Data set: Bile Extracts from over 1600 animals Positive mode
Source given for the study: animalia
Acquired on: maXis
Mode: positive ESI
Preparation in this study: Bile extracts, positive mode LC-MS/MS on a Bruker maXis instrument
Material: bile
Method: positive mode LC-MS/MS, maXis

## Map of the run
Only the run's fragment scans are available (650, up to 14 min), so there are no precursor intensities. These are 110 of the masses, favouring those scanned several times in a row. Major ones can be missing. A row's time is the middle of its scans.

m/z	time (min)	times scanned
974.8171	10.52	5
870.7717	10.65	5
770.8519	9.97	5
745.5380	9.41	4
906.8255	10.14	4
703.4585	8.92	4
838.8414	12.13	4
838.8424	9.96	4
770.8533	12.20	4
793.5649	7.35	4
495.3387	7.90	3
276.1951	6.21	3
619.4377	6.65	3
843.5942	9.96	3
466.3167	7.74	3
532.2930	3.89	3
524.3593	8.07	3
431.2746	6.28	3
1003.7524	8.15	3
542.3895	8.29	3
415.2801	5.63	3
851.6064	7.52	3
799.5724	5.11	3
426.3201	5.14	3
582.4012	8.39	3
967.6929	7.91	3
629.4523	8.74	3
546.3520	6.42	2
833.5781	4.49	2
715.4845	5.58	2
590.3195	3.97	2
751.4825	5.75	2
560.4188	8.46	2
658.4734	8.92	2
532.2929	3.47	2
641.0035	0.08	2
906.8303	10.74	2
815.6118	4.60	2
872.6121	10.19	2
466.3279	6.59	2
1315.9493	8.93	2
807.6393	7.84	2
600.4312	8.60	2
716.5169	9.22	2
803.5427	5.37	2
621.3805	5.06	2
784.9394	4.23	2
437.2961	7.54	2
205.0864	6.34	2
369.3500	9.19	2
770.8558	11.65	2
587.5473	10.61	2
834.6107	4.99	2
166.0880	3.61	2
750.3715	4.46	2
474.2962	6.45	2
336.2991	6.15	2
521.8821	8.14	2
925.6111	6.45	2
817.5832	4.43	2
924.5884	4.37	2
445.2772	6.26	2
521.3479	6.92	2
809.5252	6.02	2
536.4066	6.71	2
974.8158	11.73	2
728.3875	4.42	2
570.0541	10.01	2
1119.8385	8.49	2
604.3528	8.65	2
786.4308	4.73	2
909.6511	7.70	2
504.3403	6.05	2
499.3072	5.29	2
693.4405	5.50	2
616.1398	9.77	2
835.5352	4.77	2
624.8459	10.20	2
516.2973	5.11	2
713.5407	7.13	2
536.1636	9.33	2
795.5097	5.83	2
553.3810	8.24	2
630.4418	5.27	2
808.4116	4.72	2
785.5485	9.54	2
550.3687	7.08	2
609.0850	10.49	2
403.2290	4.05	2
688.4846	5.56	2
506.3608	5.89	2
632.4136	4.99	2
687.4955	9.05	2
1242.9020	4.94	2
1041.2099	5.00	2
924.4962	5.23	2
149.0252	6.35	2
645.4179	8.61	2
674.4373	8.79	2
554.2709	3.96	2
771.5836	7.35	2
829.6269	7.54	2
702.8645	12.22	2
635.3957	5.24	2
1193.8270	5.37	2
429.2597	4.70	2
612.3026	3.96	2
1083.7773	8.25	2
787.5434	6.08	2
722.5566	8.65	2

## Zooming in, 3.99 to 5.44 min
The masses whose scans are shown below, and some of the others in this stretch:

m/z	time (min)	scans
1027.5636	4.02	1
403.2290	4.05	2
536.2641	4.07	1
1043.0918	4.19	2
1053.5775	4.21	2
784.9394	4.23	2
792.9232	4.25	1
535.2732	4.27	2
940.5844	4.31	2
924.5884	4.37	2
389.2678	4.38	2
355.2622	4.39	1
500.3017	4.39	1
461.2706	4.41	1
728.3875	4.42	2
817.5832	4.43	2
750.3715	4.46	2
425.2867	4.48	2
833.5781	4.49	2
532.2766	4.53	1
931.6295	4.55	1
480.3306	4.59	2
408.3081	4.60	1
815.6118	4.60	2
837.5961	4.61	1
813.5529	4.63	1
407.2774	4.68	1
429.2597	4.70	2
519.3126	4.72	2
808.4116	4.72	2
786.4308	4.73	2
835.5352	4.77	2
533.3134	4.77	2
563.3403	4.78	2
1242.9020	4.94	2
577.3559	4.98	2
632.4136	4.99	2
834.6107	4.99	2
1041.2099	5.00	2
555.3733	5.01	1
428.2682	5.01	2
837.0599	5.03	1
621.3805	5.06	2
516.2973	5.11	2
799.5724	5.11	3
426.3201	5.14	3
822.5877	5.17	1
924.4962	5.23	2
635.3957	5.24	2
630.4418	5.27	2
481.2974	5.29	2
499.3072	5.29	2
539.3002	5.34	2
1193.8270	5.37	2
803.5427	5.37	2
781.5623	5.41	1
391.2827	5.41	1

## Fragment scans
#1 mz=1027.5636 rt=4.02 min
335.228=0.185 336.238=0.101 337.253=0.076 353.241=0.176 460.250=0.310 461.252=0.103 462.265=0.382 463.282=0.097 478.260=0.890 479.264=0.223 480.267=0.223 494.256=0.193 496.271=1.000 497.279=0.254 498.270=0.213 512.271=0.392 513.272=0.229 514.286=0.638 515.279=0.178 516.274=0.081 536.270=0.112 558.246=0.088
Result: Ion formula C52H87N2O14S2+; adduct and structure open. Likely class: Steroids and steroid derivatives.
Peak formulas, by exact mass: 335.228 C17H35O4S+

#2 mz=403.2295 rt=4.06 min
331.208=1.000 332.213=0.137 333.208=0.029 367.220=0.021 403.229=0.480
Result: C18H36NaO8+; most likely C18H36O8 as [M+Na]+. No structure assigned. Likely class: Carboxylic acids and derivatives.
Peak formulas, by exact mass: 403.229 C18H36NaO8+ precursor; 331.208 C15H32NaO6+

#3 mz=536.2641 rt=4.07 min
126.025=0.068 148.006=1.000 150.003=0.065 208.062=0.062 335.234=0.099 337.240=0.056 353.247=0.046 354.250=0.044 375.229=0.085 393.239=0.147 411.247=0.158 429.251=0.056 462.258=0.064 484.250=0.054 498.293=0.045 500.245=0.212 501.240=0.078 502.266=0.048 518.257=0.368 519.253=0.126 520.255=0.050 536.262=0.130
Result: C26H43NNaO7S+; most likely C26H43NO7S as [M+Na]+. No structure assigned. Likely class: Steroids and steroid derivatives.
Chance of each structure for C26H43NO7S [M+Na]+: CC(CCC(=O)NCCS(=O)(=O)O)C1CCC2C3C(OO)C=C4CC(O)CCC4(C)C3CCC12C (in silico) (0.07); CC(CCC(=O)NCCS(=O)(=O)O)C1C=CC2C3C(O)C(O)C4CC(O)CCC4(C)C3CCC12C (in silico) (0.04); CC(CCC(=O)NCCS(=O)(=O)O)C1CCC2C3C(O)C=C4CC(O)CCC4(C)C3CC(O)C12C (in silico) (0.04); none of these (0.85)
Peak formulas, by exact mass: 536.262 C26H43NNaO7S+ precursor; 518.257 C26H41NNaO6S+; 411.247 C24H36NaO4+; 335.234 C22H32NaO+; 208.062 C10H10NO4+; 148.006 C4H6NO3S+

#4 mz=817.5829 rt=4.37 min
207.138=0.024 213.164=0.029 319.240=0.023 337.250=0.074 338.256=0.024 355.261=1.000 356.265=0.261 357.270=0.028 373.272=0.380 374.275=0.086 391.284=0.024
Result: Ion formula C48H81O10+; adduct and structure open. Likely class: Steroids and steroid derivatives.
Peak formulas, by exact mass: 373.272 C24H37O3+; 355.261 C24H35O2+; 337.250 C24H33O+

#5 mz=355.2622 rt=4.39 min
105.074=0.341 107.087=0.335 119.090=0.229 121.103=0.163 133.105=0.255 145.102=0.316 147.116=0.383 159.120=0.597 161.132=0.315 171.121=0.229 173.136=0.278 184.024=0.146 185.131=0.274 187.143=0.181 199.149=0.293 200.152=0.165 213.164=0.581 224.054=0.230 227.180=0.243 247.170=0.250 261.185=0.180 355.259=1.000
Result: By mass alone: 121.103 C9H13+, 107.087 C8H11+.

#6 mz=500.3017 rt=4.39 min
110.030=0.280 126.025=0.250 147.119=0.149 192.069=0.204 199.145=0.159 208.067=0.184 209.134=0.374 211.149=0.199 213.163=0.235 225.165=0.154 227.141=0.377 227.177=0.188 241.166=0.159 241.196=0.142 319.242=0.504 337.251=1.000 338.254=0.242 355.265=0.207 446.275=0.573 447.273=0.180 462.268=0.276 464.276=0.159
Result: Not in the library, but it fragments like Cys-CA (CC(CCC(=O)NC(CS)C(=O)O)C1CCC2C3C(O)CC4CC(O)CCC4(C)C3CC(O)C12C) offset by -12.0000 = -C. Formula C26H45NO6S, [M+H]+. The scaffold is a hypothesis.
Peak formulas, by exact mass: 446.275 C26H40NO3S+; 337.251 C24H33O+; 319.242 C24H31+; 241.196 C18H25+; 227.141 C16H19O+; 213.163 C16H21+; 211.149 C16H19+; 209.134 C16H17+; 192.069 C7H14NO3S+; 147.119 C8H19S+

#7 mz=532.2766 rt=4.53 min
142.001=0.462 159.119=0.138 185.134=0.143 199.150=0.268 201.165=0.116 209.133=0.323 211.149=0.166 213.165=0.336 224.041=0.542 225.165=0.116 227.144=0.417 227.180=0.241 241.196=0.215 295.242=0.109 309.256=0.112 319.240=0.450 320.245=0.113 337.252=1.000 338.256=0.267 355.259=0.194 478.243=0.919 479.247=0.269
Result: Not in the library, but it fragments like Taurocholic acid (CC(CCC(=O)NCCS(=O)(=O)O)C1CCC2C3C(O)CC4CC(O)CCC4(C)C3CC(O)C12C) offset by +15.9772 = +S -O. Formula C26H45NO6S2, [M+H]+. Treat the relationship as a lead only.
Peak formulas, by exact mass: 478.243 C26H40NO3S2+; 337.252 C24H33O+; 319.240 C24H31+; 309.256 C23H33+; 241.196 C18H25+; 227.180 C17H23+; 227.144 C16H19O+; 225.165 C17H21+; 224.041 C7H14NO3S2+; 211.149 C16H19+; 209.133 C16H17+; 201.165 C15H21+; 199.150 C15H19+; 159.119 C9H19S+

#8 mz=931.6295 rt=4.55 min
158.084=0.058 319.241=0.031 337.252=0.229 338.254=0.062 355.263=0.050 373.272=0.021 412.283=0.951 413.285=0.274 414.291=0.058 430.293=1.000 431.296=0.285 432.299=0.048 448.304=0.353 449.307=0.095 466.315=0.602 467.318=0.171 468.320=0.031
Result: Ion formula C52H87N2O12+; adduct and structure open. Likely class: Steroids and steroid derivatives.

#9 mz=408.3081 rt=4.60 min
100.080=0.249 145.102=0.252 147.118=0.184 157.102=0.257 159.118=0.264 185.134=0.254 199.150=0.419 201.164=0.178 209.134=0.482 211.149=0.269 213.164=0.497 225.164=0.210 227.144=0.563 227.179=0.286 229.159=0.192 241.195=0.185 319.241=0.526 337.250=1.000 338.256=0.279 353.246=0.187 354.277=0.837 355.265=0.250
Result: Ion formula C24H42NO4+; adduct and structure open. Likely class: Steroids and steroid derivatives.
Peak formulas, by exact mass: 355.265 C24H35O2+; 337.250 C24H33O+; 319.241 C24H31+; 213.164 C16H21+; 211.149 C16H19+; 209.134 C16H17+; 201.164 C15H21+; 199.150 C15H19+; 185.134 C14H17+; 159.118 C12H15+; 157.102 C12H13+; 147.118 C11H15+; 145.102 C11H13+

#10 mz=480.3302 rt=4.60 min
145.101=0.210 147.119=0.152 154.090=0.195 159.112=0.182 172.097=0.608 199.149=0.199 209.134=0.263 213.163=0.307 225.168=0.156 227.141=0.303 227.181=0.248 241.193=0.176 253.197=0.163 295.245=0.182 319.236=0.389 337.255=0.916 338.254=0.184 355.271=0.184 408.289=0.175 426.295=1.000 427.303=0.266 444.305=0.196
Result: Tentative: Ala-CA (C27H45NO6, [M+H]+), CC(NC(=O)CCC(C)C1CCC2C3C(O)CC4CC(O)CCC4(C)C3CC(O)C12C)C(=O)O, or a close isomer.
Peak formulas, by exact mass: 337.255 C24H33O+; 241.193 C18H25+; 227.181 C17H23+; 213.163 C16H21+; 209.134 C16H17+; 199.149 C15H19+; 172.097 C8H14NO3+; 147.119 C11H15+; 145.101 C11H13+

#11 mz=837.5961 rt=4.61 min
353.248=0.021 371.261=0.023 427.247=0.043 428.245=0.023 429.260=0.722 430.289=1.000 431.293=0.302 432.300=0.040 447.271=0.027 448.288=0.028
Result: Ion formula C48H82N2NaO8+; adduct and structure open. This ion alone may not settle the call.

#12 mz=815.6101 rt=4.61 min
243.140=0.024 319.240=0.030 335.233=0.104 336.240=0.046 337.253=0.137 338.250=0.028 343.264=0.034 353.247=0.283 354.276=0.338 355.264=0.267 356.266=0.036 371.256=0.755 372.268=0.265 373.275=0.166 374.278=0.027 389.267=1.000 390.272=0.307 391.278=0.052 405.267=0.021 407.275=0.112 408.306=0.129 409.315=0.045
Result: Ion formula C48H83N2O8+; adduct and structure open. A better scan would help confirm this.
Peak formulas, by exact mass: 373.275 C24H37O3+; 372.268 C27H34N+; 336.240 C16H34NO6+; 335.233 C19H31N2O3+

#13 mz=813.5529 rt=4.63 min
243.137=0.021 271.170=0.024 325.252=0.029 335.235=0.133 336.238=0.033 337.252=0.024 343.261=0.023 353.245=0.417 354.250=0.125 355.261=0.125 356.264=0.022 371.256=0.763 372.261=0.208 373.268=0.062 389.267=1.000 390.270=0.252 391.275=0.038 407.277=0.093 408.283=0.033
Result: Ion formula C48H77O10+; adduct and structure open.
Peak formulas, by exact mass: 389.267 C24H37O4+; 371.256 C24H35O3+; 355.261 C24H35O2+; 353.245 C24H33O2+; 335.235 C24H31O+

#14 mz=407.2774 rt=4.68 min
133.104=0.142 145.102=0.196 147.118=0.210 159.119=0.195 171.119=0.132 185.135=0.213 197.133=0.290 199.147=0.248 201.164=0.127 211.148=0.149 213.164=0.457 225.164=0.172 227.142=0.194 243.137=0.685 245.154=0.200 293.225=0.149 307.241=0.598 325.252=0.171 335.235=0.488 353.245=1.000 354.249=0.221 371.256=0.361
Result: [M+H]+ of 3-alpha-7-beta-12-keto (C24H38O5); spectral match. CC(CCC(=O)O)C1CCC2C3C(O)CC4CC(O)CCC4(C)C3CC(=O)C12C Isomers are not excluded.
Peak formulas, by exact mass: 371.256 C24H35O3+; 353.245 C24H33O2+; 335.235 C24H31O+; 325.252 C23H33O+; 307.241 C23H31+; 245.154 C16H21O2+; 213.164 C16H21+; 211.148 C16H19+; 199.147 C15H19+; 197.133 C15H17+; 171.119 C13H15+; 159.119 C12H15+; 147.118 C11H15+; 145.102 C11H13+

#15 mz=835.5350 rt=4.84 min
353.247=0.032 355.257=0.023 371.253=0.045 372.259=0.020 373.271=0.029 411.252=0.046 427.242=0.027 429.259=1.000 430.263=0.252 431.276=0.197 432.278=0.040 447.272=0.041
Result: Tentative composition C48H76NaO10+. Likely class: Steroids and steroid derivatives.
Peak formulas, by exact mass: 371.253 C22H36NaO3+

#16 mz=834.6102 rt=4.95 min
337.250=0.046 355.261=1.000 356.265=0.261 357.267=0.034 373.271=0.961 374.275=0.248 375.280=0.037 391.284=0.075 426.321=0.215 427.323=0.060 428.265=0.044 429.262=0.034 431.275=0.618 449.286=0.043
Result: Ion formula C48H84NO10+; adduct and structure open.
Peak formulas, by exact mass: 449.286 C33H37O+; 428.265 C22H38NO7+; 391.284 C24H39O4+; 373.271 C24H37O3+; 355.261 C24H35O2+; 337.250 C24H33O+

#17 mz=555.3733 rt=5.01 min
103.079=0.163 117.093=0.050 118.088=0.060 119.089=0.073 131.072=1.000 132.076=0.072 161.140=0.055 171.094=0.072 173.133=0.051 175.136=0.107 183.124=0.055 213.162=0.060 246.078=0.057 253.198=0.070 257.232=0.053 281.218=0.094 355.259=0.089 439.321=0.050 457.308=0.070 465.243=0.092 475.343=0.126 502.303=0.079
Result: A weak lead: PC 18:0, C26H52NO8P, [M+NH4]+. This ion alone may not settle the call.
Peak formulas, by exact mass: 355.259 C17H40O5P+; 253.198 C19H25+; 213.162 C11H21N2O2+; 173.133 C13H17+; 118.088 C5H12NO2+

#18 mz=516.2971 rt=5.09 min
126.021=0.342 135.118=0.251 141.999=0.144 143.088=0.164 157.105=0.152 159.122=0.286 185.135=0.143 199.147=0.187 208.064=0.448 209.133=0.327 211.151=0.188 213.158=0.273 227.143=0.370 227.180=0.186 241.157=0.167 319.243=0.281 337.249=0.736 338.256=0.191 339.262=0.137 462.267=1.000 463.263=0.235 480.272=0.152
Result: C26H45NO7S, [M+H]+: Taurocholic acid or an isomer (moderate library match). CC(CCC(=O)NCCS(=O)(=O)O)C1CCC2C3C(O)CC4CC(O)CCC4(C)C3CC(O)C12C The spectrum does not separate it from taurohyocholic acid (CC(CCC(=O)NCCS(=O)(=O)O)C1CCC2C3C(O)C(O)C4CC(O)CCC4(C)C3CCC12C). Class: Lipids and lipid-like molecules / Steroids and steroid derivatives.
Peak formulas, by exact mass: 462.267 C26H40NO4S+; 338.256 C16H36NO6+; 241.157 C17H21O+; 227.180 C17H23+; 227.143 C16H19O+; 209.133 C16H17+; 208.064 C7H14NO4S+; 199.147 C15H19+; 159.122 C9H19S+; 157.105 C9H17S+; 135.118 C10H15+; 126.021 C2H8NO3S+

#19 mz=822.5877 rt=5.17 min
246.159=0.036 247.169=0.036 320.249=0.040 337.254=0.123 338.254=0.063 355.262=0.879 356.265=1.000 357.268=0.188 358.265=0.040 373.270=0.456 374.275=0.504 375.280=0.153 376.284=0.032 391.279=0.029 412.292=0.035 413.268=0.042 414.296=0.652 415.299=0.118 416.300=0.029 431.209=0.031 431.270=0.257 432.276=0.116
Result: Tentative composition C50H80NO8+. This ion alone may not settle the call.

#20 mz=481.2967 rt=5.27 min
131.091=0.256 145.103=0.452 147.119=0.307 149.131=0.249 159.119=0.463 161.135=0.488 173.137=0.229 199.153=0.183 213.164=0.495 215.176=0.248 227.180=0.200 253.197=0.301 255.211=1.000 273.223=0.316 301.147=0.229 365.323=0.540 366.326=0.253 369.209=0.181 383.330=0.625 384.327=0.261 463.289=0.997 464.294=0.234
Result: Ion formula C27H45O5S+; adduct and structure open. Likely class: Steroids and steroid derivatives.
Peak formulas, by exact mass: 463.289 C27H43O4S+; 383.330 C27H43O+; 369.209 C20H33O4S+; 365.323 C24H45S+; 301.147 C15H25O4S+; 255.211 C19H27+; 227.180 C17H23+; 213.164 C16H21+; 199.153 C12H23S+; 173.137 C10H21S+; 161.135 C9H21S+; 159.119 C9H19S+; 149.131 C11H17+; 145.103 C11H13+

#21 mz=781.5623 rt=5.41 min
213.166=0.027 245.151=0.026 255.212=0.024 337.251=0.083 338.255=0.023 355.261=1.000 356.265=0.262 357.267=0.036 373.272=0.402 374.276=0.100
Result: Ion formula C48H77O8+; adduct and structure open. Likely class: Steroids and steroid derivatives.
Peak formulas, by exact mass: 373.272 C24H37O3+; 355.261 C24H35O2+; 337.251 C24H33O+

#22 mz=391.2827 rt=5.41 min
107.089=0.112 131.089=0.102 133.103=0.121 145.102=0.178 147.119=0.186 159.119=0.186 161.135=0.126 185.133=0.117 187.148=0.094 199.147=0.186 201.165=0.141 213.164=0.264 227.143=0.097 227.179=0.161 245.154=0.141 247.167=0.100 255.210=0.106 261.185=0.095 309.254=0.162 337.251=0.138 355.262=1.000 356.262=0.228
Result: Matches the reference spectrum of cholic acid. Formula C24H40O5, ion [M+H-H2O]+, structure C(CC(=O)O)C(C)C1CCC2C3C(O)CC4CC(O)CCC4(C)C3CC(O)C12C. Could also be Cygnocholic acid (CC(CCC(=O)O)C1CC(O)C2C3C(O)CC4CC(O)CCC4(C)C3CCC12C). Class: Lipids and lipid-like molecules / Steroids and steroid derivatives.
Peak formulas, by exact mass: 355.262 C24H35O2+; 337.251 C24H33O+; 261.185 C17H25O2+; 255.210 C19H27+; 247.167 C16H23O2+; 245.154 C16H21O2+; 227.179 C17H23+; 213.164 C16H21+; 201.165 C15H21+; 199.147 C15H19+; 187.148 C14H19+; 185.133 C14H17+; 159.119 C12H15+; 147.119 C11H15+; 145.102 C11H13+; 133.103 C10H13+

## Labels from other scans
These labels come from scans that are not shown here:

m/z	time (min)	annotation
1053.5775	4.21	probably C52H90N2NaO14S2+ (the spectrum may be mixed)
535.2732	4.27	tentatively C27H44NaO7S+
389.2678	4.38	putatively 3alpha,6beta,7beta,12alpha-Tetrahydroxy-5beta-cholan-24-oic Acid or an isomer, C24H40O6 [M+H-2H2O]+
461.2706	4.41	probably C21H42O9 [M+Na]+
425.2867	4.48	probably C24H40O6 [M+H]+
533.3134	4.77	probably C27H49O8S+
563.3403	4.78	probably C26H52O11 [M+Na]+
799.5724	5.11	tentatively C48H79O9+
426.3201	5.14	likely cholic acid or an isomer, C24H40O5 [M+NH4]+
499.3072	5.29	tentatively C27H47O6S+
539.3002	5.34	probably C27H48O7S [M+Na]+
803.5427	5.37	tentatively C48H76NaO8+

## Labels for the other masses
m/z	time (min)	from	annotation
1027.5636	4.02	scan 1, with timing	probably [2M+H]+ of the molecule that gives 536.2641 (C26H43NO7S)
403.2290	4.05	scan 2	probably C18H36O8 [M+Na]+
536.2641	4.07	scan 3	probably C26H43NO7S [M+Na]+
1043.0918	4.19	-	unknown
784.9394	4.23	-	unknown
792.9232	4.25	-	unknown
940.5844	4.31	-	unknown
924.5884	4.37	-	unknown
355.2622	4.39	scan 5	unknown
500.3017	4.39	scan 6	probably C26H45NO6S [M+H]+
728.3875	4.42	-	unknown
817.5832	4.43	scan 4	C48H81O10+
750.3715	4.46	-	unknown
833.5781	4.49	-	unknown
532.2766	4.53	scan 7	probably C26H45NO6S2 [M+H]+
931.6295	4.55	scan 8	C52H87N2O12+
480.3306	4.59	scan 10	tentatively Ala-CA or an isomer, C27H45NO6 [M+H]+
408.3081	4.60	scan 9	C24H42NO4+
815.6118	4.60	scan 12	probably C48H83N2O8+
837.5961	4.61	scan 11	probably C48H82N2NaO8+
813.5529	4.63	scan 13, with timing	probably [2M+H]+ of the molecule that gives 407.2774 (putatively 3-alpha-7-beta-12-keto)
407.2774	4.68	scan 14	putatively 3-alpha-7-beta-12-keto, C24H38O5 [M+H]+
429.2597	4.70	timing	probably [M+Na]+ of the molecule that gives 407.2774 (putatively 3-alpha-7-beta-12-keto)
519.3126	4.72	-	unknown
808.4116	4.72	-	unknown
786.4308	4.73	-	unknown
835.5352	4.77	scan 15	tentatively C48H76NaO10+
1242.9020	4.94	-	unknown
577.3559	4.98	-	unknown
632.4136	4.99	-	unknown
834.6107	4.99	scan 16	C48H84NO10+
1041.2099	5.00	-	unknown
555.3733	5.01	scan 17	tentatively PC 18:0, C26H52NO8P [M+NH4]+
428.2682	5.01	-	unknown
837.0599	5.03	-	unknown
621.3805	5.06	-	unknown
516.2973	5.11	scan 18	tentatively Taurocholic acid or an isomer, C26H45NO7S [M+H]+
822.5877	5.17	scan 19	tentatively C50H80NO8+
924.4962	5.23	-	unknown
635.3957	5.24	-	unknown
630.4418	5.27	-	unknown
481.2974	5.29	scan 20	C27H45O5S+
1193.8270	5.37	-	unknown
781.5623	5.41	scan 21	C48H77O8+
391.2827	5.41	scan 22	putatively cholic acid or an isomer, C24H40O5 [M+H-H2O]+

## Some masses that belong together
- At 4.07 min, 2 masses probably come from one molecule, C26H43NO7S: 536.2641 [M+Na]+ and 1027.5636 [2M+H]+.
- At 4.68 min, 3 masses probably come from one molecule, putatively 3-alpha-7-beta-12-keto (C24H38O5): 407.2774 [M+H]+, 429.2597 [M+Na]+ and 813.5529 [2M+H]+.